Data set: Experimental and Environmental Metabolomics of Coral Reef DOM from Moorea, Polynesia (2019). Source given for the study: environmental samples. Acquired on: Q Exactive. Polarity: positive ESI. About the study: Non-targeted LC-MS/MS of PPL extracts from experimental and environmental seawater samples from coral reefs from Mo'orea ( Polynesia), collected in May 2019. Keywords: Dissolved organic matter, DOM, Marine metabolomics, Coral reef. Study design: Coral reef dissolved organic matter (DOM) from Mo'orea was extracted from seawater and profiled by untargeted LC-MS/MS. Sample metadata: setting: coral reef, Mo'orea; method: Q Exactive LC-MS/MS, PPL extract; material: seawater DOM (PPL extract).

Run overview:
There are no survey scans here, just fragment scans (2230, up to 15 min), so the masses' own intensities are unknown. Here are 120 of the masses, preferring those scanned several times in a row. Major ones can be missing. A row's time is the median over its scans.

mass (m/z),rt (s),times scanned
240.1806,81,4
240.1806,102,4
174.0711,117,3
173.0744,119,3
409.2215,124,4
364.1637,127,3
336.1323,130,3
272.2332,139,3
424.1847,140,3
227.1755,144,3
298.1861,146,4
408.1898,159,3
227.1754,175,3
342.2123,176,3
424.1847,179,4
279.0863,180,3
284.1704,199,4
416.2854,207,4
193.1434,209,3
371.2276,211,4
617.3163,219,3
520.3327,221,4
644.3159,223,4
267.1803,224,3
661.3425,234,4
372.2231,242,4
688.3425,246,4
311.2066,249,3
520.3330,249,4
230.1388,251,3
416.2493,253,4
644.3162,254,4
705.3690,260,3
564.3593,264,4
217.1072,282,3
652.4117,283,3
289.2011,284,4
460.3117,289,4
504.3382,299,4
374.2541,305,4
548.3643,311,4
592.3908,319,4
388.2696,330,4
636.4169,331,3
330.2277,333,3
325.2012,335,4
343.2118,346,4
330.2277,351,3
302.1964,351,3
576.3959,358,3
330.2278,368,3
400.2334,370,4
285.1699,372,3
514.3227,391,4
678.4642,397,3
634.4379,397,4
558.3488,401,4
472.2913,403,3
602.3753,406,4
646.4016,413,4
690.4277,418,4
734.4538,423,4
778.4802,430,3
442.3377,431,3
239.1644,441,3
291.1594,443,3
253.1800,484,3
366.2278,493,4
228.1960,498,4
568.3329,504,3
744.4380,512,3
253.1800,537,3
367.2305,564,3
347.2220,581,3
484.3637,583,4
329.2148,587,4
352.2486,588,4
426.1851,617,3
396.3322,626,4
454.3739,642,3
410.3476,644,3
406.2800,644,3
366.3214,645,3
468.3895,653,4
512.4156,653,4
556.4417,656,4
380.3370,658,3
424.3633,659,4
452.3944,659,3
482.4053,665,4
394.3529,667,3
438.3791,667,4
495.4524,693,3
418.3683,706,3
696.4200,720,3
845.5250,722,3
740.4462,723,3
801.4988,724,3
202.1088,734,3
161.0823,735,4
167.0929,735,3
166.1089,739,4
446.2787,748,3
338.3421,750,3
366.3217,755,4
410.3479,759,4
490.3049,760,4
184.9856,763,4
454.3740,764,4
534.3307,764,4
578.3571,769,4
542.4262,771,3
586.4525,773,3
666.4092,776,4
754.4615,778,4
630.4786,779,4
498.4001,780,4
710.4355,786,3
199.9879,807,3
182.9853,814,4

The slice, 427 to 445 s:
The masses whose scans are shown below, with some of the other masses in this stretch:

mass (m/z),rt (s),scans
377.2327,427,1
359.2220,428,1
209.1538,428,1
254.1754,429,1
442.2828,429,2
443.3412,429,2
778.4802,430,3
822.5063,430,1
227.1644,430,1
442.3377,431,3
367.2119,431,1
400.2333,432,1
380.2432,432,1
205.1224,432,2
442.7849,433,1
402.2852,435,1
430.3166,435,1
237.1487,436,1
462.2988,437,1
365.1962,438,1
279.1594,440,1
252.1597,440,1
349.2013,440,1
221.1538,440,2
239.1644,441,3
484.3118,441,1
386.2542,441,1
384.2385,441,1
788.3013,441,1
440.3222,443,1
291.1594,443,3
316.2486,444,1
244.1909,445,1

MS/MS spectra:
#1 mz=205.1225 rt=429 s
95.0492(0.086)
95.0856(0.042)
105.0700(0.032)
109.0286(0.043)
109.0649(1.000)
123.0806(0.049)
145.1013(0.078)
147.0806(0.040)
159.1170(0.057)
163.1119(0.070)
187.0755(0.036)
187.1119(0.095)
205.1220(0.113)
Ion formula C13H17O2+; adduct and structure open.
Peaks:
  205.1220: C13H17O2+ (precursor)
  187.1119: C13H15O+ (H2O lost)
  163.1119: C11H15O+ (C2H2O lost)
  159.1170: C12H15+ (CH2O2 lost)
  145.1013: C11H13+ (C2H4O2 lost)
  123.0806: C8H11O+ (C5H6O lost)
  109.0649: C7H9O+ (C6H8O lost)
  109.0286: C6H5O2+ (C7H12 lost)
  95.0856: C7H11+
  95.0492: C6H7O+

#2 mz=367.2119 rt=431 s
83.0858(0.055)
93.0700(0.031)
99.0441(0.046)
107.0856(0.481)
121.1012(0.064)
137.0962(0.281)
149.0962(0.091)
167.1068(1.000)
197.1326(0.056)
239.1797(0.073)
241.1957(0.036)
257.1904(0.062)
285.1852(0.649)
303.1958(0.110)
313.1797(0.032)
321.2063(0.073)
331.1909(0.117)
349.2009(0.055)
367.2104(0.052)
Ion formula C20H31O6+; adduct and structure open.
Peaks:
  367.2104: C20H31O6+ (precursor)
  349.2009: C20H29O5+ (H2O lost)
  331.1909: C20H27O4+ (2 H2O lost)
  321.2063: C19H29O4+ (CH2O2 lost)
  303.1958: C19H27O3+ (CH2O2 + H2O lost)
  285.1852: C19H25O2+
  257.1904: C18H25O+
  239.1797: C18H23+
  197.1326: C15H17+
  167.1068: C10H15O2+
  149.0962: C10H13O+
  137.0962: C9H13O+
  121.1012: C9H13+
  107.0856: C8H11+
  99.0441: C5H7O2+
  83.0858: C6H11+

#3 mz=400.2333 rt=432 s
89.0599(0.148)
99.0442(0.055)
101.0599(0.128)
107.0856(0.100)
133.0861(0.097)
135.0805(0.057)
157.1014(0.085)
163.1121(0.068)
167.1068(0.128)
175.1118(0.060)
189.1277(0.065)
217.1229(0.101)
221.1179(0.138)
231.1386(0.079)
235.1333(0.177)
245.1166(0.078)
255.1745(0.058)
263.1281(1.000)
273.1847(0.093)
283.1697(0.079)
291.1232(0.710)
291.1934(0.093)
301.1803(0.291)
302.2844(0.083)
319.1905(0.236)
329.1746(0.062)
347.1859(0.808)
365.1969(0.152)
Likely formula C20H30O7 ([M+NH4]+, ion C20H34NO7+).
Peaks:
  365.1969: C20H29O6+ (H2O + NH3 lost)
  347.1859: C20H27O5+ (2 H2O + NH3 lost)
  329.1746: C20H25O4+
  319.1905: C19H27O4+
  301.1803: C19H25O3+
  283.1697: C19H23O2+
  273.1847: C18H25O2+
  255.1745: C18H23O+
  235.1333: C14H19O3+
  221.1179: C13H17O3+
  217.1229: C14H17O2+
  189.1277: C13H17O+
  175.1118: C12H15O+
  167.1068: C10H15O2+
  163.1121: C11H15O+
  157.1014: C12H13+
  135.0805: C9H11O+
  107.0856: C8H11+
  101.0599: C5H9O2+
  99.0442: C5H7O2+
  89.0599: C4H9O2+

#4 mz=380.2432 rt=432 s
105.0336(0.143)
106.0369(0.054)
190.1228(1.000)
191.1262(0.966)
Tentative composition C21H34NO5+.
Peaks:
  190.1228: C12H16NO+
  105.0336: C7H5O+

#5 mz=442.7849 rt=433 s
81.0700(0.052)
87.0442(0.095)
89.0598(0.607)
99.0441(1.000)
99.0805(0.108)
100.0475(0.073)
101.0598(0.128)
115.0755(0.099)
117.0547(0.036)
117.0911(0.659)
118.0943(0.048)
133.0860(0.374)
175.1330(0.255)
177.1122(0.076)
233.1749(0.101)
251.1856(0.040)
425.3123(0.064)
Small ions: 117.0911 C6H13O2+, 115.0755 C6H11O2+, 101.0598 C5H9O2+, 99.0805 C6H11O+, 99.0441 C5H7O2+, 89.0598 C4H9O2+, 87.0442 C4H7O2+, 81.0700 C6H9+.

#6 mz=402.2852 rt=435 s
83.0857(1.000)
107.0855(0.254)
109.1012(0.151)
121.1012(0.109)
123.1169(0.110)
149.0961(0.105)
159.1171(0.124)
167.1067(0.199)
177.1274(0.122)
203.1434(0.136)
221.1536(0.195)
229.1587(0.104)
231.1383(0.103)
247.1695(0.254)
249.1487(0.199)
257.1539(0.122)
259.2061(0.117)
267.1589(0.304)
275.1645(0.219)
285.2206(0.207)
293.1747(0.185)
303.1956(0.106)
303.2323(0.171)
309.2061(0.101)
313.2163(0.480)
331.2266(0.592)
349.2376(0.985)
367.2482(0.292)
Tentative composition C21H40NO6+.
Peaks:
  367.2482: C21H35O5+ (H2O + NH3 lost)
  349.2376: C21H33O4+ (2 H2O + NH3 lost)
  331.2266: C21H31O3+
  313.2163: C21H29O2+
  309.2061: C18H29O4+
  303.2323: C20H31O2+
  303.1956: C19H27O3+
  285.2206: C20H29O+
  259.2061: C18H27O+
  221.1536: C14H21O2+
  203.1434: C14H19O+
  177.1274: C12H17O+
  167.1067: C10H15O2+
  159.1171: C12H15+
  149.0961: C10H13O+
  123.1169: C9H15+
  121.1012: C9H13+
  109.1012: C8H13+
  107.0855: C8H11+
  83.0857: C6H11+

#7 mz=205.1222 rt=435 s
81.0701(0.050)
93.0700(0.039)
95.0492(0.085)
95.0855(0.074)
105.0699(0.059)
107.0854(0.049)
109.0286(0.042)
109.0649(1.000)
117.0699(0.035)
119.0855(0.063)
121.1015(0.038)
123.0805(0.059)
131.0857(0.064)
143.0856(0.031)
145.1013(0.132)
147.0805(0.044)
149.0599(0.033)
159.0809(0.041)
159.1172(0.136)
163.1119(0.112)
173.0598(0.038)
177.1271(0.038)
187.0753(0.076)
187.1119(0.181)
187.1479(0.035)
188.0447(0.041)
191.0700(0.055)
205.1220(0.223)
Ion formula C13H17O2+; adduct and structure open.
Peaks:
  205.1220: C13H17O2+ (precursor)
  187.1119: C13H15O+ (H2O lost)
  163.1119: C11H15O+ (C2H2O lost)
  159.1172: C12H15+ (CH2O2 lost)
  159.0809: C11H11O+ (C2H6O lost)
  147.0805: C10H11O+ (C3H6O lost)
  145.1013: C11H13+ (C2H4O2 lost)
  131.0857: C10H11+ (C3H6O2 lost)
  123.0805: C8H11O+ (C5H6O lost)
  119.0855: C9H11+ (C4H6O2 lost)
  109.0649: C7H9O+ (C6H8O lost)
  109.0286: C6H5O2+ (C7H12 lost)
  107.0854: C8H11+ (C5H6O2 lost)
  105.0699: C8H9+
  95.0855: C7H11+
  95.0492: C6H7O+
  81.0701: C6H9+

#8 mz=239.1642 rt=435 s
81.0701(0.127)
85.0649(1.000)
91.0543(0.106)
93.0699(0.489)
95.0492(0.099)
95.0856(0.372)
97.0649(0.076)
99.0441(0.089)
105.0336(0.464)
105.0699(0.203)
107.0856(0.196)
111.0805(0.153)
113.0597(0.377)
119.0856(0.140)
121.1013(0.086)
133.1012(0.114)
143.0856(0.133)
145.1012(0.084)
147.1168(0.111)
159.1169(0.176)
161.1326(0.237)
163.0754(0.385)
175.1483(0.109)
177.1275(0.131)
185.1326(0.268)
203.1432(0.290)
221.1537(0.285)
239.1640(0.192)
Level 3: related to the [M+H]+ ion of 7-methylidene-10-oxo-4-propan-2-ylundec-5-enoic acid, C=C(C=CC(CCC(=O)O)C(C)C)CCC(C)=O, with -CH2 (-14.0157 Da). Ion C14H23O3+, neutral C14H22O3. The link is tentative.
Peaks:
  239.1640: C14H23O3+ (precursor)
  221.1537: C14H21O2+ (H2O lost)
  203.1432: C14H19O+ (2 H2O lost)
  185.1326: C14H17+ (3 H2O lost)
  177.1275: C12H17O+ (C2H6O2 lost)
  175.1483: C13H19+ (CH2O2 + H2O lost)
  161.1326: C12H17+ (C2H6O3 lost)
  159.1169: C12H15+
  147.1168: C11H15+ (C3H8O3 lost)
  145.1012: C11H13+
  143.0856: C11H11+
  121.1013: C9H13+
  119.0856: C9H11+
  113.0597: C6H9O2+
  111.0805: C7H11O+
  107.0856: C8H11+
  105.0699: C8H9+
  99.0441: C5H7O2+
  97.0649: C6H9O+
  95.0856: C7H11+
  95.0492: C6H7O+
  93.0699: C7H9+
  91.0543: C7H7+
  85.0649: C5H9O+
  81.0701: C6H9+

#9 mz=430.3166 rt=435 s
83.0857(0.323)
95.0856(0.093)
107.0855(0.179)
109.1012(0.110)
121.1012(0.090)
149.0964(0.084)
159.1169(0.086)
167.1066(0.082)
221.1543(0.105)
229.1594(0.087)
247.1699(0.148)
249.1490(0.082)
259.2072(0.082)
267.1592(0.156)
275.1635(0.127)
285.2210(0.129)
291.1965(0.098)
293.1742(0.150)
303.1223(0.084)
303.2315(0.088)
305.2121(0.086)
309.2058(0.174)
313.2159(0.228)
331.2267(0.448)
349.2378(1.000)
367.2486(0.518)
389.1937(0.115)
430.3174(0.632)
Candidate ion formulas, none certain: C23H44NO6+, score 0.56. If C23H44NO6+: assigned ions: 367.2486 C21H35O5+, 349.2378 C21H33O4+, 331.2267 C21H31O3+, 313.2159 C21H29O2+, 303.2315 C20H31O2+, 285.2210 C20H29O+, 229.1594 C16H21O+, 221.1543 C14H21O2+, 167.1066 C10H15O2+, 159.1169 C12H15+, 149.0964 C10H13O+, 121.1012 C9H13+, 109.1012 C8H13+, 107.0855 C8H11+, 95.0856 C7H11+, 83.0857 C6H11+.

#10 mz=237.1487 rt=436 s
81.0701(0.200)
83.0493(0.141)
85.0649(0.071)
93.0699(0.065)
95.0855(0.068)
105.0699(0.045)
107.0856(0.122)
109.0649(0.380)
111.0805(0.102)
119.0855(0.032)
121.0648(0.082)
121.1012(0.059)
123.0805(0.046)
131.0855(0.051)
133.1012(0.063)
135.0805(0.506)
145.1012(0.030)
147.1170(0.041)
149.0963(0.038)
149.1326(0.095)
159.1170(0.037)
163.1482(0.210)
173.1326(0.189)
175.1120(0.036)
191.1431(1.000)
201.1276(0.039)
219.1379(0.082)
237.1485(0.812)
Level 3: related to the [M+H]+ ion of Rupestonic acid, C=C(C(=O)O)C1CCC(C)C2CC(=O)C(C)=C2C1, with -C (-12.0000 Da). That gives C14H20O3 ([M+H]+). The scaffold is a hypothesis.
Peaks:
  237.1485: C14H21O3+ (precursor)
  219.1379: C14H19O2+ (H2O lost)
  201.1276: C14H17O+ (2 H2O lost)
  191.1431: C13H19O+ (CH2O2 lost)
  175.1120: C12H15O+ (C2H6O2 lost)
  173.1326: C13H17+ (CH2O2 + H2O lost)
  163.1482: C12H19+ (C2H2O3 lost)
  159.1170: C12H15+ (C2H6O3 lost)
  149.1326: C11H17+ (C3H4O3 lost)
  149.0963: C10H13O+ (C4H8O2 lost)
  147.1170: C11H15+ (C3H6O3 lost)
  145.1012: C11H13+ (C3H8O3 lost)
  135.0805: C9H11O+
  131.0855: C10H11+
  123.0805: C8H11O+
  121.1012: C9H13+
  121.0648: C8H9O+
  119.0855: C9H11+
  111.0805: C7H11O+
  109.0649: C7H9O+
  107.0856: C8H11+
  105.0699: C8H9+
  95.0855: C7H11+
  93.0699: C7H9+
  85.0649: C5H9O+
  83.0493: C5H7O+
  81.0701: C6H9+

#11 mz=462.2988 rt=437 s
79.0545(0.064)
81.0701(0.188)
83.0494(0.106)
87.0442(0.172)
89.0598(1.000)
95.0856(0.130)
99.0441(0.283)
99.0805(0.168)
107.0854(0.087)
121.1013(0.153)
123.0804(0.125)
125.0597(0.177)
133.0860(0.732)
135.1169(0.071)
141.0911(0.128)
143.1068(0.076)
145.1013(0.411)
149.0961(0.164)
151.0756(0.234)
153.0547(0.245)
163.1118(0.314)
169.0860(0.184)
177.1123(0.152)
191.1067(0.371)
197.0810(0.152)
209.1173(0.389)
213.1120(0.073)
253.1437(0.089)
Small ions: 163.1118 C11H15O+, 153.0547 C8H9O3+, 151.0756 C9H11O2+, 149.0961 C10H13O+, 145.1013 C11H13+, 143.1068 C8H15O2+, 141.0911 C8H13O2+, 135.1169 C10H15+, 125.0597 C7H9O2+, 123.0804 C8H11O+, 121.1013 C9H13+, 107.0854 C8H11+, 99.0805 C6H11O+, 99.0441 C5H7O2+, 95.0856 C7H11+, 89.0598 C4H9O2+, 87.0442 C4H7O2+, 83.0494 C5H7O+, 81.0701 C6H9+, 79.0545 C6H7+. Candidate ion formulas, none certain: C23H45NO6P+, score 0.43.

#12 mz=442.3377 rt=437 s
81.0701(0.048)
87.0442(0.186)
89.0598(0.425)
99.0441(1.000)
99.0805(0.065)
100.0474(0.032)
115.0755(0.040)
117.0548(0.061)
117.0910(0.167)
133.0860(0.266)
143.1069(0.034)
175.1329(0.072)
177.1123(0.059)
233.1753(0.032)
Tentatively PPG (7), CC(O)COC(C)COC(C)COC(C)COC(C)COC(C)COC(C)CO or a related isomer (C21H44O8, [M+NH4]+).
Peaks:
  177.1123: C8H17O4+
  175.1329: C9H19O3+
  117.0910: C6H13O2+
  117.0548: C5H9O3+
  115.0755: C6H11O2+
  99.0805: C6H11O+
  99.0441: C5H7O2+
  89.0598: C4H9O2+
  87.0442: C4H7O2+
  81.0701: C6H9+

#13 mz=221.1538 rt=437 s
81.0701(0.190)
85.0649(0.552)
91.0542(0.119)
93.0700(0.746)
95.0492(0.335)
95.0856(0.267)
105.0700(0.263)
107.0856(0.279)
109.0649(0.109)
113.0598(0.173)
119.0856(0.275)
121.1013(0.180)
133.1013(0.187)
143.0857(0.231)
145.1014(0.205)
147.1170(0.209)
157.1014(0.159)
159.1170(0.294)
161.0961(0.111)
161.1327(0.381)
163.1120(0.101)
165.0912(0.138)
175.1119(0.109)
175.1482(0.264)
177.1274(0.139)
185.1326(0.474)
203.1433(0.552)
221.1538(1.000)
Elutes with scan 8, and the two masses fit one molecule, C14H22O3, as [M+H]+ there and [M+H-H2O]+ here. The ion is then C14H21O2+.
Peaks:
  221.1538: C14H21O2+ (precursor)
  203.1433: C14H19O+ (H2O lost)
  185.1326: C14H17+ (2 H2O lost)
  177.1274: C12H17O+ (C2H4O lost)
  175.1482: C13H19+ (CH2O2 lost)
  175.1119: C12H15O+ (C2H6O lost)
  165.0912: C10H13O2+ (C4H8 lost)
  163.1120: C11H15O+ (C3H6O lost)
  161.1327: C12H17+ (C2H4O2 lost)
  161.0961: C11H13O+ (C3H8O lost)
  159.1170: C12H15+ (C2H6O2 lost)
  157.1014: C12H13+
  147.1170: C11H15+ (C3H6O2 lost)
  145.1014: C11H13+ (C3H8O2 lost)
  143.0857: C11H11+
  121.1013: C9H13+
  119.0856: C9H11+
  113.0598: C6H9O2+
  109.0649: C7H9O+
  107.0856: C8H11+
  105.0700: C8H9+
  95.0856: C7H11+
  95.0492: C6H7O+
  93.0700: C7H9+
  91.0542: C7H7+
  85.0649: C5H9O+
  81.0701: C6H9+

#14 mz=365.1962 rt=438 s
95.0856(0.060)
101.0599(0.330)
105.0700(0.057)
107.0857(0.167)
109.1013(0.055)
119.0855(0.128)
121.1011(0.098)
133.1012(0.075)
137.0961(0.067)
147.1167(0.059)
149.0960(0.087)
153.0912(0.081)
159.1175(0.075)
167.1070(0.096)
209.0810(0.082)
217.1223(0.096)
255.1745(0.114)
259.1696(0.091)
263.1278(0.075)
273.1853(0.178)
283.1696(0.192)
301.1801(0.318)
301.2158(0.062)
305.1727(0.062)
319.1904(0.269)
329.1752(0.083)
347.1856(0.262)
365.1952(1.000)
Likely formula C20H28O6 ([M+H]+, ion C20H29O6+).
Peaks:
  365.1952: C20H29O6+ (precursor)
  347.1856: C20H27O5+ (H2O lost)
  329.1752: C20H25O4+ (2 H2O lost)
  319.1904: C19H27O4+ (CH2O2 lost)
  301.1801: C19H25O3+ (CH2O2 + H2O lost)
  283.1696: C19H23O2+
  273.1853: C18H25O2+ (C2H4O4 lost)
  263.1278: C15H19O4+
  259.1696: C17H23O2+
  255.1745: C18H23O+
  217.1223: C14H17O2+
  209.0810: C11H13O4+
  167.1070: C10H15O2+
  159.1175: C12H15+
  153.0912: C9H13O2+
  149.0960: C10H13O+
  147.1167: C11H15+
  137.0961: C9H13O+
  121.1011: C9H13+
  119.0855: C9H11+
  109.1013: C8H13+
  107.0857: C8H11+
  105.0700: C8H9+
  101.0599: C5H9O2+
  95.0856: C7H11+

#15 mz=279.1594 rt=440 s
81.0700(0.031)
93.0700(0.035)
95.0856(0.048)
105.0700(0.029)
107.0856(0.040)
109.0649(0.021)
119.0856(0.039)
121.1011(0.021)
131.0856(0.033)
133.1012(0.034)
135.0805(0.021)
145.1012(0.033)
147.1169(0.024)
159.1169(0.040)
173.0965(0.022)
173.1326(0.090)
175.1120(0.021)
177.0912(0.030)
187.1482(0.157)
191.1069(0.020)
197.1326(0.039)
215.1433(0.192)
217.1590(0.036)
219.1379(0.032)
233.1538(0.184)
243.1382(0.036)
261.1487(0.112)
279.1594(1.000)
Likely formula C16H22O4 ([M+H]+, ion C16H23O4+).
Peaks:
  279.1594: C16H23O4+ (precursor)
  261.1487: C16H21O3+ (H2O lost)
  243.1382: C16H19O2+ (2 H2O lost)
  233.1538: C15H21O2+ (CH2O2 lost)
  219.1379: C14H19O2+ (C2H4O2 lost)
  217.1590: C15H21O+ (CH2O3 lost)
  215.1433: C15H19O+ (CH2O2 + H2O lost)
  197.1326: C15H17+
  191.1069: C12H15O2+ (C4H8O2 lost)
  187.1482: C14H19+ (C2H4O4 lost)
  177.0912: C11H13O2+
  175.1120: C12H15O+
  173.1326: C13H17+
  173.0965: C12H13O+
  159.1169: C12H15+
  147.1169: C11H15+
  145.1012: C11H13+
  135.0805: C9H11O+
  131.0856: C10H11+
  121.1011: C9H13+
  119.0856: C9H11+
  109.0649: C7H9O+
  107.0856: C8H11+
  105.0700: C8H9+
  95.0856: C7H11+
  93.0700: C7H9+
  81.0700: C6H9+

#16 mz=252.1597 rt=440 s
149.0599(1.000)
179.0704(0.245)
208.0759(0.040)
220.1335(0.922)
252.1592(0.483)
Likely formula C14H21NO3 ([M+H]+, ion C14H22NO3+).
Possible structures for C14H21NO3 [M+H]+ (probability):
  CCN(CC)C(=O)c1cccc(C(OC)OC)c1 (in silico), p=0.14
  N,N-diethyl-4-methoxy-3-(methoxymethyl)benzamide, CCN(CC)C(=O)c1ccc(OC)c(COC)c1, p=0.04
  something else, p=0.82
Peaks:
  252.1592: C14H22NO3+ (precursor)
  220.1335: C13H18NO2+ (CH4O lost)
  179.0704: C10H11O3+ (C4H11N lost)
  149.0599: C9H9O2+

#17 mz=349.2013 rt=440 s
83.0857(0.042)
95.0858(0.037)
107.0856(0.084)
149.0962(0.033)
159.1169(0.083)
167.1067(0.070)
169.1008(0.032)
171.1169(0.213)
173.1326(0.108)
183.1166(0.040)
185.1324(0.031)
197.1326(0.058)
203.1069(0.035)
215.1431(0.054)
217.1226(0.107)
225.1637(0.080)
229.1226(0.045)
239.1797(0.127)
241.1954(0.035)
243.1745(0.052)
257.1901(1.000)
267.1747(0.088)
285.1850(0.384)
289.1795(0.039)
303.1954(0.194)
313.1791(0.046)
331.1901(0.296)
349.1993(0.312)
Ion formula C20H29O5+; adduct and structure open.
Peaks:
  349.1993: C20H29O5+ (precursor)
  331.1901: C20H27O4+ (H2O lost)
  313.1791: C20H25O3+ (2 H2O lost)
  303.1954: C19H27O3+ (CH2O2 lost)
  285.1850: C19H25O2+ (CH2O2 + H2O lost)
  267.1747: C19H23O+
  257.1901: C18H25O+ (C2H4O4 lost)
  243.1745: C17H23O+
  239.1797: C18H23+
  229.1226: C15H17O2+
  225.1637: C17H21+
  217.1226: C14H17O2+
  215.1431: C15H19O+
  197.1326: C15H17+
  183.1166: C14H15+
  173.1326: C13H17+
  171.1169: C13H15+
  167.1067: C10H15O2+
  159.1169: C12H15+
  107.0856: C8H11+
  83.0857: C6H11+

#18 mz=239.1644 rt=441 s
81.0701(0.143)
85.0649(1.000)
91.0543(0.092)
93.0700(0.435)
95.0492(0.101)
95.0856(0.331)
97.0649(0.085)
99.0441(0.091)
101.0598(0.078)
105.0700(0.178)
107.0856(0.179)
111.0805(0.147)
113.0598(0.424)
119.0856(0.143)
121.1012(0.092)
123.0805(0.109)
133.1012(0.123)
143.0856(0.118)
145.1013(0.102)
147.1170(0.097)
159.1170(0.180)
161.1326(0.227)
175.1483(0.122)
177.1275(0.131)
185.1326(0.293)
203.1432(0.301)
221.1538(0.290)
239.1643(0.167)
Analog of 7-methylidene-10-oxo-4-propan-2-ylundec-5-enoic acid (C=C(C=CC(CCC(=O)O)C(C)C)CCC(C)=O); mass difference -14.0157, -CH2. Likely C14H22O3, observed as [M+H]+. Probably one CH2 fewer (demethylated form or lower homolog); the site is not known. The scaffold is a hypothesis.
Peaks:
  239.1643: C14H23O3+ (precursor)
  221.1538: C14H21O2+ (H2O lost)
  203.1432: C14H19O+ (2 H2O lost)
  185.1326: C14H17+ (3 H2O lost)
  177.1275: C12H17O+ (C2H6O2 lost)
  175.1483: C13H19+ (CH2O2 + H2O lost)
  161.1326: C12H17+ (C2H6O3 lost)
  159.1170: C12H15+
  147.1170: C11H15+ (C3H8O3 lost)
  145.1013: C11H13+
  143.0856: C11H11+
  123.0805: C8H11O+
  121.1012: C9H13+
  119.0856: C9H11+
  113.0598: C6H9O2+
  111.0805: C7H11O+
  107.0856: C8H11+
  105.0700: C8H9+
  101.0598: C5H9O2+
  99.0441: C5H7O2+
  97.0649: C6H9O+
  95.0856: C7H11+
  95.0492: C6H7O+
  93.0700: C7H9+
  91.0543: C7H7+
  85.0649: C5H9O+
  81.0701: C6H9+

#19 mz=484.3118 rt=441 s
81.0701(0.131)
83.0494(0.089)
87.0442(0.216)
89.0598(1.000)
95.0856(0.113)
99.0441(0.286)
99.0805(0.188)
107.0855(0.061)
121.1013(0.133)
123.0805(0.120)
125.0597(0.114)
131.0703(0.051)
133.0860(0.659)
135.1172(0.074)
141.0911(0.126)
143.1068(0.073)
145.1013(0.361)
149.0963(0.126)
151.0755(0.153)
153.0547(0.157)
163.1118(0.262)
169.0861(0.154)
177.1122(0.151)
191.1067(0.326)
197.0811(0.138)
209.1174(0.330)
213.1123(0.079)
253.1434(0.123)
Likely formula C22H42O10 ([M+NH4]+, ion C22H46NO10+).
Peaks:
  253.1434: C14H21O4+
  213.1123: C11H17O4+
  209.1174: C12H17O3+
  197.0811: C10H13O4+
  191.1067: C12H15O2+
  177.1122: C8H17O4+
  169.0861: C9H13O3+
  163.1118: C11H15O+
  153.0547: C8H9O3+
  151.0755: C9H11O2+
  149.0963: C10H13O+
  145.1013: C11H13+
  143.1068: C8H15O2+
  141.0911: C8H13O2+
  135.1172: C10H15+
  131.0703: C6H11O3+
  125.0597: C7H9O2+
  123.0805: C8H11O+
  121.1013: C9H13+
  107.0855: C8H11+
  99.0805: C6H11O+
  99.0441: C5H7O2+
  95.0856: C7H11+
  89.0598: C4H9O2+
  87.0442: C4H7O2+
  83.0494: C5H7O+
  81.0701: C6H9+

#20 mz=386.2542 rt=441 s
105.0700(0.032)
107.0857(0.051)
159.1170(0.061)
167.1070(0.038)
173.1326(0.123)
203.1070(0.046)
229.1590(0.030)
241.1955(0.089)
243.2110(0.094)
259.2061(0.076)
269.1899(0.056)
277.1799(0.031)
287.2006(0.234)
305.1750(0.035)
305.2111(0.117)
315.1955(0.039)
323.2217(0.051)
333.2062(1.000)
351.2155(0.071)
Likely formula C20H32O6 ([M+NH4]+, ion C20H36NO6+).
Peaks:
  333.2062: C20H29O4+ (2 H2O + NH3 lost)
  323.2217: C19H31O4+ (CH5NO2 lost)
  305.2111: C19H29O3+
  287.2006: C19H27O2+
  269.1899: C19H25O+
  259.2061: C18H27O+
  243.2110: C18H27+
  241.1955: C18H25+
  203.1070: C13H15O2+
  173.1326: C13H17+
  159.1170: C12H15+
  107.0857: C8H11+

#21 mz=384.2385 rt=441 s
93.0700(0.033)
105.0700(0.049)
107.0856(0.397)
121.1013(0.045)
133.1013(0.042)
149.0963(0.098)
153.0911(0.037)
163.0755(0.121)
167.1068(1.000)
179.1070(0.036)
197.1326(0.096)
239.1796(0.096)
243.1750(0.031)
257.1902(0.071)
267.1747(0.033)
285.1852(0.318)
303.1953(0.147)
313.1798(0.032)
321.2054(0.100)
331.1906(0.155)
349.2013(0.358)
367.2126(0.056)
Likely formula C20H30O6 ([M+NH4]+, ion C20H34NO6+). Class: Prenol lipids.
Peaks:
  367.2126: C20H31O6+ (NH3 lost)
  349.2013: C20H29O5+ (H2O + NH3 lost)
  331.1906: C20H27O4+ (2 H2O + NH3 lost)
  321.2054: C19H29O4+ (CH5NO2 lost)
  303.1953: C19H27O3+
  285.1852: C19H25O2+
  257.1902: C18H25O+
  239.1796: C18H23+
  197.1326: C15H17+
  167.1068: C10H15O2+
  163.0755: C10H11O2+
  149.0963: C10H13O+
  121.1013: C9H13+
  107.0856: C8H11+
  105.0700: C8H9+

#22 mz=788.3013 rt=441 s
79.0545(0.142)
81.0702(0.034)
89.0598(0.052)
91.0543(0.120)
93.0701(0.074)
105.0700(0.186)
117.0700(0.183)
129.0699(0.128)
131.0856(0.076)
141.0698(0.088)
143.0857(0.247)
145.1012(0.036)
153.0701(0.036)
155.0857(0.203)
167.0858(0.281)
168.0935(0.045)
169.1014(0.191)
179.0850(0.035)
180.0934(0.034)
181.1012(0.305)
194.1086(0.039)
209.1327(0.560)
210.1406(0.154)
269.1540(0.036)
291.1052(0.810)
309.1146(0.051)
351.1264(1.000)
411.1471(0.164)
Small ions: 169.1014 C13H13+, 155.0857 C12H11+, 143.0857 C11H11+, 141.0698 C11H9+, 131.0856 C10H11+, 129.0699 C10H9+, 117.0700 C9H9+, 105.0700 C8H9+, 93.0701 C7H9+, 91.0543 C7H7+, 89.0598 C4H9O2+, 79.0545 C6H7+.

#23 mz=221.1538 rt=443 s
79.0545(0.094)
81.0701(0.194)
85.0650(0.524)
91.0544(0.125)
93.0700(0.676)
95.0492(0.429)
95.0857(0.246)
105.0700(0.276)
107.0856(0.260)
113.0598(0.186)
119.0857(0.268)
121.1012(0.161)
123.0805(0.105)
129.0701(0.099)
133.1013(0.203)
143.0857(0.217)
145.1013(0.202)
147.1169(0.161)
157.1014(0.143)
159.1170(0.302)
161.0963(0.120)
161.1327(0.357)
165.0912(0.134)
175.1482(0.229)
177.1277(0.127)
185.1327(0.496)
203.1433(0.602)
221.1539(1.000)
Elutes with scan 8, and together they fit one molecule, C14H22O3, as [M+H]+ there and [M+H-H2O]+ here. So this ion is probably C14H21O2+.
Peaks:
  221.1539: C14H21O2+ (precursor)
  203.1433: C14H19O+ (H2O lost)
  185.1327: C14H17+ (2 H2O lost)
  177.1277: C12H17O+ (C2H4O lost)
  175.1482: C13H19+ (CH2O2 lost)
  165.0912: C10H13O2+ (C4H8 lost)
  161.1327: C12H17+ (C2H4O2 lost)
  161.0963: C11H13O+ (C3H8O lost)
  159.1170: C12H15+ (C2H6O2 lost)
  157.1014: C12H13+
  147.1169: C11H15+ (C3H6O2 lost)
  145.1013: C11H13+ (C3H8O2 lost)
  143.0857: C11H11+
  123.0805: C8H11O+ (C6H10O lost)
  121.1012: C9H13+
  119.0857: C9H11+
  113.0598: C6H9O2+
  107.0856: C8H11+
  105.0700: C8H9+
  95.0857: C7H11+
  95.0492: C6H7O+
  93.0700: C7H9+
  91.0544: C7H7+
  85.0650: C5H9O+
  81.0701: C6H9+
  79.0545: C6H7+

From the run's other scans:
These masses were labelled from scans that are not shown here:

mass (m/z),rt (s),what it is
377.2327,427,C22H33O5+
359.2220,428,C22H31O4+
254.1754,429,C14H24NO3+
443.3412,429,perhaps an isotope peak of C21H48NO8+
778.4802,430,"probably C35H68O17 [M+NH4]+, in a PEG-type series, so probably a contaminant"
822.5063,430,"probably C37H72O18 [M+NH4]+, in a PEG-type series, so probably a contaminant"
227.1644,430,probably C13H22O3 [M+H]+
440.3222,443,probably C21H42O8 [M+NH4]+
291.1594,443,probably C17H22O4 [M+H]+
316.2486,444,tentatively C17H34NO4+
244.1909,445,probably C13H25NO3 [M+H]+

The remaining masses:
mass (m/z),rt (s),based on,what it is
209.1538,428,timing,probably [M+H-H2O]+ of the molecule that gives 227.1644 (C13H22O3)
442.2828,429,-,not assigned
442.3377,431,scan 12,"tentatively PPG (7) or an isomer, C21H44O8 [M+NH4]+, usually a lab contaminant"
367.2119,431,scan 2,C20H31O6+
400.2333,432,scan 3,probably C20H30O7 [M+NH4]+
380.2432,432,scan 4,tentatively C21H34NO5+
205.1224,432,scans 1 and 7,C13H17O2+
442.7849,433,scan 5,not assigned
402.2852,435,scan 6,tentatively C21H40NO6+
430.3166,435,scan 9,not assigned
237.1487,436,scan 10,probably C14H20O3 [M+H]+
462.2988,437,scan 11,not assigned
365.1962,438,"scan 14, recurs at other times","probably C20H28O6 [M+H]+ (perhaps background, or a peak's tail)"
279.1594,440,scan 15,probably C16H22O4 [M+H]+
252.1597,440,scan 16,probably C14H21NO3 [M+H]+
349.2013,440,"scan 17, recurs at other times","C20H29O5+ (perhaps background, or a peak's tail)"
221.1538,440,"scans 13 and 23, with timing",probably [M+H-H2O]+ of the molecule that gives 239.1644 (C14H22O3)
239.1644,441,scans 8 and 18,probably C14H22O3 [M+H]+
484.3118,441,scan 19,probably C22H42O10 [M+NH4]+
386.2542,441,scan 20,probably C20H32O6 [M+NH4]+
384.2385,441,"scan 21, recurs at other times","probably C20H30O6 [M+NH4]+ (perhaps background, or a peak's tail)"
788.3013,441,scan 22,not assigned

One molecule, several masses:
- At 430 s, 2 masses probably come from one molecule, C13H22O3: 227.1644 [M+H]+ and 209.1538 [M+H-H2O]+.
- At 441 s, 2 masses probably come from one molecule, C14H22O3: 239.1644 [M+H]+ and 221.1538 [M+H-H2O]+.